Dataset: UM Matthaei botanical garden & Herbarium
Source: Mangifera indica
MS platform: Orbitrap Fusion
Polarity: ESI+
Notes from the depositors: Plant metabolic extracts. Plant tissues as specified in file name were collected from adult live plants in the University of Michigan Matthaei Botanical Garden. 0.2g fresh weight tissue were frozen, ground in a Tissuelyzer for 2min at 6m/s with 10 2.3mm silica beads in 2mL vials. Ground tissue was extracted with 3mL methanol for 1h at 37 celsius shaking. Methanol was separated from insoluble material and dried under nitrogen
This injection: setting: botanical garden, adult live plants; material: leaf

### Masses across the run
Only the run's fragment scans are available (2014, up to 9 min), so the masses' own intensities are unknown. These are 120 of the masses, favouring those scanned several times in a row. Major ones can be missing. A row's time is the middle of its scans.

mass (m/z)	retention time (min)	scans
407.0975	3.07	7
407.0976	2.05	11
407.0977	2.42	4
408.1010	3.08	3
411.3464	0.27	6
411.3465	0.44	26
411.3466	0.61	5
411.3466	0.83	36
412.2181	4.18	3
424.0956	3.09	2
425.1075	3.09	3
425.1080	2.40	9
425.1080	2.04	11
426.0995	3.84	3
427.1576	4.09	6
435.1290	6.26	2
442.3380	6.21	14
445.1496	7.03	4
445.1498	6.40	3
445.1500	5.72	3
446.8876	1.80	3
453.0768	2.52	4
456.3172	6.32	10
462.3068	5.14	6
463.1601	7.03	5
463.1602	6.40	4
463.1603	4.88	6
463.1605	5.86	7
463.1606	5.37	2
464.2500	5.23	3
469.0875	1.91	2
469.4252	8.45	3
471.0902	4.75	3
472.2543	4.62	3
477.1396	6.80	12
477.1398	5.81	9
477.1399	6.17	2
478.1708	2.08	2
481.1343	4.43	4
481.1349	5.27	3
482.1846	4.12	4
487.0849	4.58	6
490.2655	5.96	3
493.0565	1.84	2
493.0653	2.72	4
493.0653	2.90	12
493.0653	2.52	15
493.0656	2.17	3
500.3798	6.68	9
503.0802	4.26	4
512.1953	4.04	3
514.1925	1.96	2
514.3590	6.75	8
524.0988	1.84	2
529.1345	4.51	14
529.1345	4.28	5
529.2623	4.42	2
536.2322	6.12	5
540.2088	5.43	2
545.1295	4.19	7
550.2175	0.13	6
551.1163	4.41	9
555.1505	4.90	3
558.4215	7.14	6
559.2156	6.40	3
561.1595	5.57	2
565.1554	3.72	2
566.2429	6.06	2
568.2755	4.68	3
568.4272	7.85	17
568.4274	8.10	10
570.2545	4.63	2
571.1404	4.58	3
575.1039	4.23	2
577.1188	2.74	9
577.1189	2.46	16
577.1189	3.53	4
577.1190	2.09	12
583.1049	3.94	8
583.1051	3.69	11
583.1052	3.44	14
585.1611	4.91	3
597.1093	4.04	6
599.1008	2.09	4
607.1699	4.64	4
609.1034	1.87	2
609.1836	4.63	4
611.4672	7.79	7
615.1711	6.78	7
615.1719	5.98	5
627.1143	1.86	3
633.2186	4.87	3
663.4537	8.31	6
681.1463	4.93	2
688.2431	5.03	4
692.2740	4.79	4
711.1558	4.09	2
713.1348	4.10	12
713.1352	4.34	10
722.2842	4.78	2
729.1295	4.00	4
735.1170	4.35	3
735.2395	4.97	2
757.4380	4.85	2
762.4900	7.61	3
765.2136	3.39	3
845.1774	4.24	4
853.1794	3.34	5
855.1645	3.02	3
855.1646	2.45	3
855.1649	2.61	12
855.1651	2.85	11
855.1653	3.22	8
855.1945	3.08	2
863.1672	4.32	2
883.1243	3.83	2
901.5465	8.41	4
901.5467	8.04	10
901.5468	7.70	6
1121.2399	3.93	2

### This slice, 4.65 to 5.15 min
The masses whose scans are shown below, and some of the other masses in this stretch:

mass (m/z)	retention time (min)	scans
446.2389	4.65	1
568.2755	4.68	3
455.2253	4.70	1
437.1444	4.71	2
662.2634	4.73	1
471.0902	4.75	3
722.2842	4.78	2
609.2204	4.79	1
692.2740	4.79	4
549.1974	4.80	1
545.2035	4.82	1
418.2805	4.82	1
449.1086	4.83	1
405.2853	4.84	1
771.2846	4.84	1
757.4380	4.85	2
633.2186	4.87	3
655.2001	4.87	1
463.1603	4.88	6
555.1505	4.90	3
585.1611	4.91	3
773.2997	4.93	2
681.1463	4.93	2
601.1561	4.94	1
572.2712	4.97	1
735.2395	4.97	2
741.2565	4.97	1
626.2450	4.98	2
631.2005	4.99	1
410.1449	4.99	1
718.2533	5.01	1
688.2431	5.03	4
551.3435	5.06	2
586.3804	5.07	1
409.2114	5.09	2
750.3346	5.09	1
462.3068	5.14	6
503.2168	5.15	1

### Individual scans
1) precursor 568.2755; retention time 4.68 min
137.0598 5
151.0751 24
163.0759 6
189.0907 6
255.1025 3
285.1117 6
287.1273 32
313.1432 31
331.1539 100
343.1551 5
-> Ion C28H42NO11+, likely [M+NH4]+ of C28H38O11; structure open.
Annotated peaks: 137.0598: C8H9O2+; 151.0751: C9H11O2+; 163.0759: C10H11O2+; 189.0907: C12H13O2+; 285.1117: C17H17O4+; 287.1273: C17H19O4+; 313.1432: C19H21O4+; 331.1539: C19H23O5+; 343.1551: C20H23O5+

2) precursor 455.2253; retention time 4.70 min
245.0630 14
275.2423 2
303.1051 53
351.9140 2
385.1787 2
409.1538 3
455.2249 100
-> Ion C21H36NaO9+, likely [M+Na]+ of C21H36O9; structure open.
Annotated peaks: 245.0630: C8H14NaO7+; 303.1051: C11H20NaO8+; 455.2249: C21H36NaO9+ (precursor)

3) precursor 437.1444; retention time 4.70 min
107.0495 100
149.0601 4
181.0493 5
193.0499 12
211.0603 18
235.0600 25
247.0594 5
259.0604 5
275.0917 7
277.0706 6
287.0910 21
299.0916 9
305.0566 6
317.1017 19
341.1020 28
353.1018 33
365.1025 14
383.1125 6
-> Likely Nothofagin, O=C(CCc1ccc(O)cc1)c1c(O)cc(O)c(C2OC(CO)C(O)C(O)C2O)c1O or a close isomer (C21H24O10, [M+H]+). Class: Linear 1,3-diarylpropanoids.
Annotated peaks: 107.0495: C7H7O+; 149.0601: C9H9O2+; 181.0493: C9H9O4+; 193.0499: C10H9O4+; 211.0603: C10H11O5+; 235.0600: C12H11O5+; 247.0594: C13H11O5+; 259.0604: C14H11O5+; 275.0917: C15H15O5+; 277.0706: C14H13O6+; 287.0910: C16H15O5+; 299.0916: C17H15O5+; 317.1017: C17H17O6+; 341.1020: C19H17O6+; 353.1018: C20H17O6+; 365.1025: C21H17O6+; 383.1125: C21H19O7+ (3 H2O lost)
Possible structures for C21H24O10 [M+H]+ (probability): Nothofagin, O=C(CCc1ccc(O)cc1)c1c(O)cc(O)c(C2OC(CO)C(O)C(O)C2O)c1O, p=0.47; Phloridzin, O=C(CCc1ccc(O)cc1)c1c(O)cc(O)cc1OC1OC(CO)C(O)C(O)C1O, p=0.03; something else, p=0.50

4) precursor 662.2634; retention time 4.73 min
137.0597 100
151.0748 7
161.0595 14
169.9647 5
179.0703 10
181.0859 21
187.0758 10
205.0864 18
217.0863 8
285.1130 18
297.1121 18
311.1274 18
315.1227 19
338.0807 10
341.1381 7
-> Best ion formula, uncertain: C29H44NO16+. This scan alone may not settle the call.
Annotated peaks: 137.0597: C8H9O2+; 151.0748: C9H11O2+; 161.0595: C10H9O2+; 179.0703: C10H11O3+; 181.0859: C10H13O3+; 187.0758: C12H11O2+; 205.0864: C12H13O3+; 217.0863: C13H13O3+; 285.1130: C17H17O4+; 297.1121: C18H17O4+; 311.1274: C19H19O4+; 315.1227: C18H19O5+; 338.0807: C22H12NO3+; 341.1381: C20H21O5+

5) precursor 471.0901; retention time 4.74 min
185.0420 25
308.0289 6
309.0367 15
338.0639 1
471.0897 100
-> Likely Kaempferol-3-O-glucoside, O=c1c(OC2OC(CO)C(O)C(O)C2O)c(-c2ccc(O)cc2)oc2cc(O)cc(O)c12 or a close isomer (C21H20O11, [M+Na]+). Class: Flavonoids.
Annotated peaks: 185.0420: C6H10NaO5+; 308.0289: C15H9NaO6+•; 309.0367: C15H10NaO6+; 471.0897: C21H20NaO11+ (precursor)

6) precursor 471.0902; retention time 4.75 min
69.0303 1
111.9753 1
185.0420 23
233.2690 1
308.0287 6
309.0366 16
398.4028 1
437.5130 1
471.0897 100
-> Likely Kaempferol-3-O-glucoside, O=c1c(OC2OC(CO)C(O)C(O)C2O)c(-c2ccc(O)cc2)oc2cc(O)cc(O)c12 or a close isomer (C21H20O11, [M+Na]+). Class: Flavonoids.
Annotated peaks: 185.0420: C6H10NaO5+; 308.0287: C15H9NaO6+•; 309.0366: C15H10NaO6+; 471.0897: C21H20NaO11+ (precursor)

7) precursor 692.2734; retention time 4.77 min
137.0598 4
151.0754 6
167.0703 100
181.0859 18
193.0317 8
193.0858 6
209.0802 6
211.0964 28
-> Ranked ion formulas (unconfirmed): C28H47NNaO17+ 0.55. The first would be C28H47NO17 as [M+Na]+. If C28H47NNaO17+: fragments: 211.0964 C11H15O4+, 209.0802 C11H13O4+, 193.0858 C11H13O3+, 193.0317 C4H10NaO7+, 181.0859 C10H13O3+, 167.0703 C9H11O3+, 151.0754 C9H11O2+, 137.0598 C8H9O2+.

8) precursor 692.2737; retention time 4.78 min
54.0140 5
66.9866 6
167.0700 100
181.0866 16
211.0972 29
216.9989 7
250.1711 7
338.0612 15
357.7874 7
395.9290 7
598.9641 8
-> Ranked ion formulas (unconfirmed): C23H51NO20P+ 0.10.

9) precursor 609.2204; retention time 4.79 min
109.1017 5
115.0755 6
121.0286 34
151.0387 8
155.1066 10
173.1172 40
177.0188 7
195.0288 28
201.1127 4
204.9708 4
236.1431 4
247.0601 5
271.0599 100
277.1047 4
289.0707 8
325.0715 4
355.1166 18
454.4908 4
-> Small ions: 173.1172 C9H17O3+, 155.1066 C9H15O2+, 115.0755 C6H11O2+, 109.1017 C8H13+.

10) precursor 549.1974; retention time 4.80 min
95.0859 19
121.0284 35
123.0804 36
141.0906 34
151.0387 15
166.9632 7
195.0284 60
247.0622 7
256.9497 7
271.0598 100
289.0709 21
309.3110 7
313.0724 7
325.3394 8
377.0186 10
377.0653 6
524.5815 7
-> Ion formula C27H33O12+; adduct and structure open. This scan alone may not settle the call.
Annotated peaks: 95.0859: C7H11+; 121.0284: C7H5O2+; 123.0804: C8H11O+; 141.0906: C8H13O2+; 151.0387: C8H7O3+; 195.0284: C9H7O5+; 271.0598: C15H11O5+; 289.0709: C15H13O6+

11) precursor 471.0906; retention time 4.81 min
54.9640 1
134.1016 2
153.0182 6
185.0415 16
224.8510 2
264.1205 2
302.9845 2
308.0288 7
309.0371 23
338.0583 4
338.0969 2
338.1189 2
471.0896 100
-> Ion formula C21H20NaO11+; adduct and structure open. Class: Flavonoids. Possibly formed in the source.
Annotated peaks: 153.0182: C7H5O4+; 185.0415: C6H10NaO5+; 308.0288: C15H9NaO6+•; 309.0371: C15H10NaO6+; 471.0896: C21H20NaO11+ (precursor)

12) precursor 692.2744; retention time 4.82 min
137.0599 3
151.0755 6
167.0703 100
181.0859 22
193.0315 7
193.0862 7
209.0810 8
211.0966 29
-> Ranked ion formulas (unconfirmed): C28H47NNaO17+ 0.57. The first would be C28H47NO17 as [M+Na]+. If C28H47NNaO17+: assigned ions: 211.0966 C11H15O4+, 209.0810 C11H13O4+, 193.0862 C11H13O3+, 193.0315 C4H10NaO7+, 181.0859 C10H13O3+, 167.0703 C9H11O3+, 151.0755 C9H11O2+.

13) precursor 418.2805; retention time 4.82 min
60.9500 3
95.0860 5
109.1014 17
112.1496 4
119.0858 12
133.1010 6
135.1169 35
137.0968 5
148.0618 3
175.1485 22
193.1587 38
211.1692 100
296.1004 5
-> Ion C21H40NO7+, likely [M+NH4]+ of C21H36O7; structure open.
Annotated peaks: 95.0860: C7H11+; 109.1014: C8H13+; 119.0858: C9H11+; 133.1010: C10H13+; 135.1169: C10H15+; 137.0968: C9H13O+; 175.1485: C13H19+; 193.1587: C13H21O+; 211.1692: C13H23O2+

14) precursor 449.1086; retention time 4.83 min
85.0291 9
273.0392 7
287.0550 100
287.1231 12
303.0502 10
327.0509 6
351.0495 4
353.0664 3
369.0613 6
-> Appears at about the same time as scan 5, and the two masses fit one molecule, C21H20O11, as [M+Na]+ there and [M+H]+ here. The ion is then C21H21O11+.
Annotated peaks: 85.0291: C4H5O2+; 273.0392: C14H9O6+; 287.0550: C15H11O6+; 303.0502: C15H11O7+; 327.0509: C17H11O7+; 369.0613: C19H13O8+

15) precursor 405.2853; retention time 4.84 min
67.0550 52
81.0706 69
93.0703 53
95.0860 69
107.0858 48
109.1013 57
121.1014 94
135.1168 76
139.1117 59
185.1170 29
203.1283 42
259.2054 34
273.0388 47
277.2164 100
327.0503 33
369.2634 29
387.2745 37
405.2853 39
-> Ion C21H41O7+, likely [M+H]+ of C21H40O7; structure open. Class: Fatty Acyls.
Annotated peaks: 67.0550: C5H7+; 81.0706: C6H9+; 93.0703: C7H9+; 95.0860: C7H11+; 107.0858: C8H11+; 109.1013: C8H13+; 121.1014: C9H13+; 135.1168: C10H15+; 139.1117: C9H15O+; 185.1170: C10H17O3+; 203.1283: C10H19O4+; 259.2054: C18H27O+; 277.2164: C18H29O2+; 369.2634: C21H37O5+ (2 H2O lost); 387.2745: C21H39O6+ (H2O lost); 405.2853: C21H41O7+ (precursor)

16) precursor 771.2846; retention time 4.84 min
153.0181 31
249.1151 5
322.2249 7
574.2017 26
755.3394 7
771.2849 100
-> Ion C37H48NaO16+, likely [M+Na]+ of C37H48O16; structure open. This scan alone may not settle the call.
Annotated peaks: 153.0181: C7H5O4+; 574.2017: C27H35NaO12+•; 771.2849: C37H48NaO16+ (precursor)
Possible structures for C37H48O16 [M+Na]+ (probability): COc1cc(C(OC2OC(CO)C(O)C(O)C2O)C(CO)Oc2c(OC)cc(C3Oc4c(OC)cc(CCCO)cc4C3CO)cc2OC)ccc1O (in silico), p=0.10; COc1cc(C(O)C(COC2OC(CO)C(O)C(O)C2O)Oc2c(OC)cc(C3Oc4c(OC)cc(CCCO)cc4C3CO)cc2OC)ccc1O (in silico), p=0.04; COc1cc(CC2COC(c3cc(OC)c(OC(CO)C(OC4OC(CO)C(O)C(O)C4O)c4ccc(O)c(OC)c4)c(OC)c3)C2CO)ccc1O (in silico), p=0.03; something else, p=0.83

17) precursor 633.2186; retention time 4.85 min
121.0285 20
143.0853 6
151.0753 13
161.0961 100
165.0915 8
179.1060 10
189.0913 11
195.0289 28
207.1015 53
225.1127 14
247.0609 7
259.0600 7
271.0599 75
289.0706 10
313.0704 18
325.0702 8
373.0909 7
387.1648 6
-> Ion C31H37O14+, likely [M+H]+ of C31H36O14; structure open. Class: Organooxygen compounds.
Annotated peaks: 121.0285: C7H5O2+; 143.0853: C11H11+; 151.0753: C9H11O2+; 161.0961: C11H13O+; 165.0915: C10H13O2+; 179.1060: C11H15O2+; 189.0913: C12H13O2+; 195.0289: C9H7O5+; 207.1015: C12H15O3+; 225.1127: C12H17O4+; 247.0609: C13H11O5+; 259.0600: C14H11O5+; 271.0599: C15H11O5+; 289.0706: C15H13O6+; 313.0704: C17H13O6+; 325.0702: C18H13O6+; 373.0909: C19H17O8+; 387.1648: C18H27O9+

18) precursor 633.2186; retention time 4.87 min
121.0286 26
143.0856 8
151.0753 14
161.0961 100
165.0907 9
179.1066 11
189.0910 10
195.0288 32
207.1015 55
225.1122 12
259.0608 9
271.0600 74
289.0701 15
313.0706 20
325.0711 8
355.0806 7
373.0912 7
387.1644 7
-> Ion C31H37O14+, likely [M+H]+ of C31H36O14; structure open. Class: Organooxygen compounds.
Annotated peaks: 121.0286: C7H5O2+; 143.0856: C11H11+; 151.0753: C9H11O2+; 161.0961: C11H13O+; 165.0907: C10H13O2+; 179.1066: C11H15O2+; 189.0910: C12H13O2+; 195.0288: C9H7O5+; 207.1015: C12H15O3+; 225.1122: C12H17O4+; 259.0608: C14H11O5+; 271.0600: C15H11O5+; 289.0701: C15H13O6+; 313.0706: C17H13O6+; 325.0711: C18H13O6+; 355.0806: C19H15O7+; 373.0912: C19H17O8+; 387.1644: C18H27O9+

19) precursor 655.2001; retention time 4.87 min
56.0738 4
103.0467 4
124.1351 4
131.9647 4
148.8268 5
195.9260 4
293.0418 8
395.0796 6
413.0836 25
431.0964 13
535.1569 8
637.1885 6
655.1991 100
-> Comes out with scan 17, and together they fit one molecule, C31H36O14, as [M+H]+ there and [M+Na]+ here. So this ion is probably C31H36NaO14+.
Annotated peaks: 293.0418: C15H10NaO5+; 395.0796: C12H20NaO13+; 413.0836: C19H18NaO9+; 535.1569: C27H28NaO10+; 637.1885: C31H34NaO13+ (H2O lost); 655.1991: C31H36NaO14+ (precursor)

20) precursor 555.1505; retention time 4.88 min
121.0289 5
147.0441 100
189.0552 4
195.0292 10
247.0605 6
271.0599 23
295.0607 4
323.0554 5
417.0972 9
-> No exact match. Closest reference: 3-[2-O-(4-Hydroxybenzoyl)-beta-D-glucopyranosyl]-2,4,4',6-tetrahydroxybenzophenone, O=C(OC1C(c2c(O)cc(O)c(C(=O)c3ccc(O)cc3)c2O)OC(CO)C(O)C1O)c1ccc(O)cc1 ([M+H]+ 529.1341), shifted by +26.0157 (+C2H2). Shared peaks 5, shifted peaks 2. That gives C28H26O12 ([M+H]+). The formula is firmer than the structure.
Annotated peaks: 121.0289: C7H5O2+; 147.0441: C9H7O2+; 195.0292: C9H7O5+; 247.0605: C13H11O5+; 271.0599: C15H11O5+

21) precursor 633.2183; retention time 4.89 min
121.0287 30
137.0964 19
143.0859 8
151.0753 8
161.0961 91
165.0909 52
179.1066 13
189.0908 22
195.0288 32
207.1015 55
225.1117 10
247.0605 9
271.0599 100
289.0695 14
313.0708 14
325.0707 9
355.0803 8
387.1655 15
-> Ion C31H37O14+, likely [M+H]+ of C31H36O14; structure open. Class: Organooxygen compounds.
Annotated peaks: 121.0287: C7H5O2+; 137.0964: C9H13O+; 143.0859: C11H11+; 151.0753: C9H11O2+; 161.0961: C11H13O+; 165.0909: C10H13O2+; 179.1066: C11H15O2+; 189.0908: C12H13O2+; 195.0288: C9H7O5+; 207.1015: C12H15O3+; 225.1117: C12H17O4+; 247.0605: C13H11O5+; 271.0599: C15H11O5+; 289.0695: C15H13O6+; 313.0708: C17H13O6+; 325.0707: C18H13O6+; 355.0803: C19H15O7+; 387.1655: C18H27O9+

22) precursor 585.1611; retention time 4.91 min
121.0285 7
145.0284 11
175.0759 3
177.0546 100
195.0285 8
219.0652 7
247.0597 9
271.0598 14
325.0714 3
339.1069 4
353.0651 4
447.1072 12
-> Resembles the [M+H]+ spectrum of 3-[2-O-(4-Hydroxybenzoyl)-beta-D-glucopyranosyl]-2,4,4',6-tetrahydroxybenzophenone (O=C(OC1C(c2c(O)cc(O)c(C(=O)c3ccc(O)cc3)c2O)OC(CO)C(O)C1O)c1ccc(O)cc1, m/z 529.1341); the precursor differs by +C3H4O. (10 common, 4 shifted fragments) Likely C29H28O13, observed as [M+H]+. Treat the relationship as a lead only.
Annotated peaks: 121.0285: C7H5O2+; 177.0546: C10H9O3+; 195.0285: C9H7O5+; 247.0597: C13H11O5+; 271.0598: C15H11O5+; 325.0714: C18H13O6+; 339.1069: C16H19O8+

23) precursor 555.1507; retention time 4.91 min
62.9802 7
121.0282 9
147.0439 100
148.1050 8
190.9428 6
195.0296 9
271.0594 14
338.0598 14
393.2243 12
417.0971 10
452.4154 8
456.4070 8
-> Ion C28H27O12+, likely [M+H]+ of C28H26O12; structure open.
Annotated peaks: 121.0282: C7H5O2+; 147.0439: C9H7O2+; 195.0296: C9H7O5+; 271.0594: C15H11O5+; 417.0971: C24H17O7+
Possible structures for C28H26O12 [M+H]+ (probability): O=C(C=Cc1ccc(O)cc1)OC1C(c2c(O)cc(O)c(C(=O)c3ccc(O)cc3)c2O)OC(CO)C(O)C1O (in silico), p=0.14; something else, p=0.86

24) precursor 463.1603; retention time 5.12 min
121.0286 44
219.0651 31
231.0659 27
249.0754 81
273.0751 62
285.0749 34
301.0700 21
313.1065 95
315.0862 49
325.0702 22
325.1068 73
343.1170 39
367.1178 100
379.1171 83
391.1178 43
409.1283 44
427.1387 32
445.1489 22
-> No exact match. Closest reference: 1,5-anhydro-1-[2,4,6-trihydroxy-3-(4-hydroxybenzoyl)phenyl]-d-glucitol, O=C(c1ccc(O)cc1)c1c(O)cc(O)c(C2OC(CO)C(O)C(O)C2O)c1O ([M+H]+ 409.1129), shifted by +54.0470 (+C4H6). (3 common, 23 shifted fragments) So [M+H]+ of C23H26O10. The link is tentative.
Annotated peaks: 121.0286: C7H5O2+; 219.0651: C12H11O4+; 231.0659: C13H11O4+; 249.0754: C13H13O5+; 273.0751: C15H13O5+; 285.0749: C16H13O5+; 313.1065: C18H17O5+; 315.0862: C17H15O6+; 325.1068: C19H17O5+; 343.1170: C19H19O6+; 367.1178: C21H19O6+; 379.1171: C22H19O6+; 391.1178: C23H19O6+; 409.1283: C23H21O7+ (3 H2O lost); 427.1387: C23H23O8+ (2 H2O lost); 445.1489: C23H25O9+ (H2O lost)

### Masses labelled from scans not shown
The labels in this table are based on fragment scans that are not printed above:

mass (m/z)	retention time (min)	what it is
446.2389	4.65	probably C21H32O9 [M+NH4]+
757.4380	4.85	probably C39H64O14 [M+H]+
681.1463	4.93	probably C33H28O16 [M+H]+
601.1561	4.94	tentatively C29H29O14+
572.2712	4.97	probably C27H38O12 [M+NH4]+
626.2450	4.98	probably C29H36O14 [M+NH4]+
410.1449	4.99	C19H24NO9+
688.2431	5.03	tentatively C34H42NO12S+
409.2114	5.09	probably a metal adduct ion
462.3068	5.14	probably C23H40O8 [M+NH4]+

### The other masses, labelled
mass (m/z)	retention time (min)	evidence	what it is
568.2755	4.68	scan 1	probably C28H38O11 [M+NH4]+
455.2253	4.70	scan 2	probably C21H36O9 [M+Na]+
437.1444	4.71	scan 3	likely Nothofagin or an isomer, C21H24O10 [M+H]+
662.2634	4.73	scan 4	tentatively C29H44NO16+
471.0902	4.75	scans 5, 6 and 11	likely Kaempferol-3-O-glucoside or an isomer, C21H20O11 [M+Na]+
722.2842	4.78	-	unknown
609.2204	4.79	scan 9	unknown
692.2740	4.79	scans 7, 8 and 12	unknown
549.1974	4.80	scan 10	probably C27H33O12+
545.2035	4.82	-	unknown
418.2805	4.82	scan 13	probably C21H36O7 [M+NH4]+
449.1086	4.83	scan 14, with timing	probably [M+H]+ of the molecule that gives 471.0902 (likely Kaempferol-3-O-glucoside or an isomer)
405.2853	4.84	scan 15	probably C21H40O7 [M+H]+
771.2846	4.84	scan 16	probably C37H48O16 [M+Na]+
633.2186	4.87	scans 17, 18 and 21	probably C31H36O14 [M+H]+
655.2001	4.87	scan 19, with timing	probably [M+Na]+ of the molecule that gives 633.2186 (C31H36O14)
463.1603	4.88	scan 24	probably C23H26O10 [M+H]+
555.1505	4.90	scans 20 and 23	probably C28H26O12 [M+H]+
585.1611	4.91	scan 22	probably C29H28O13 [M+H]+
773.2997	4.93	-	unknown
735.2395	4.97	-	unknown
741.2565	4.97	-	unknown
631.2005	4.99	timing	probably [M+Na]+ of the molecule that gives 626.2450 (C29H36O14)
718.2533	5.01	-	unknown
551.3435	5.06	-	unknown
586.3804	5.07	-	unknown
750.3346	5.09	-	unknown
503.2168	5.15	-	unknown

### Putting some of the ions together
- At 4.75 min, 2 masses probably come from one molecule, likely Kaempferol-3-O-glucoside or an isomer (C21H20O11): 471.0902 [M+Na]+ and 449.1086 [M+H]+.
- At 4.87 min, 2 masses probably come from one molecule, C31H36O14: 633.2186 [M+H]+ and 655.2001 [M+Na]+.
- At 4.98 min, 2 masses probably come from one molecule, C29H36O14: 626.2450 [M+NH4]+ and 631.2005 [M+Na]+.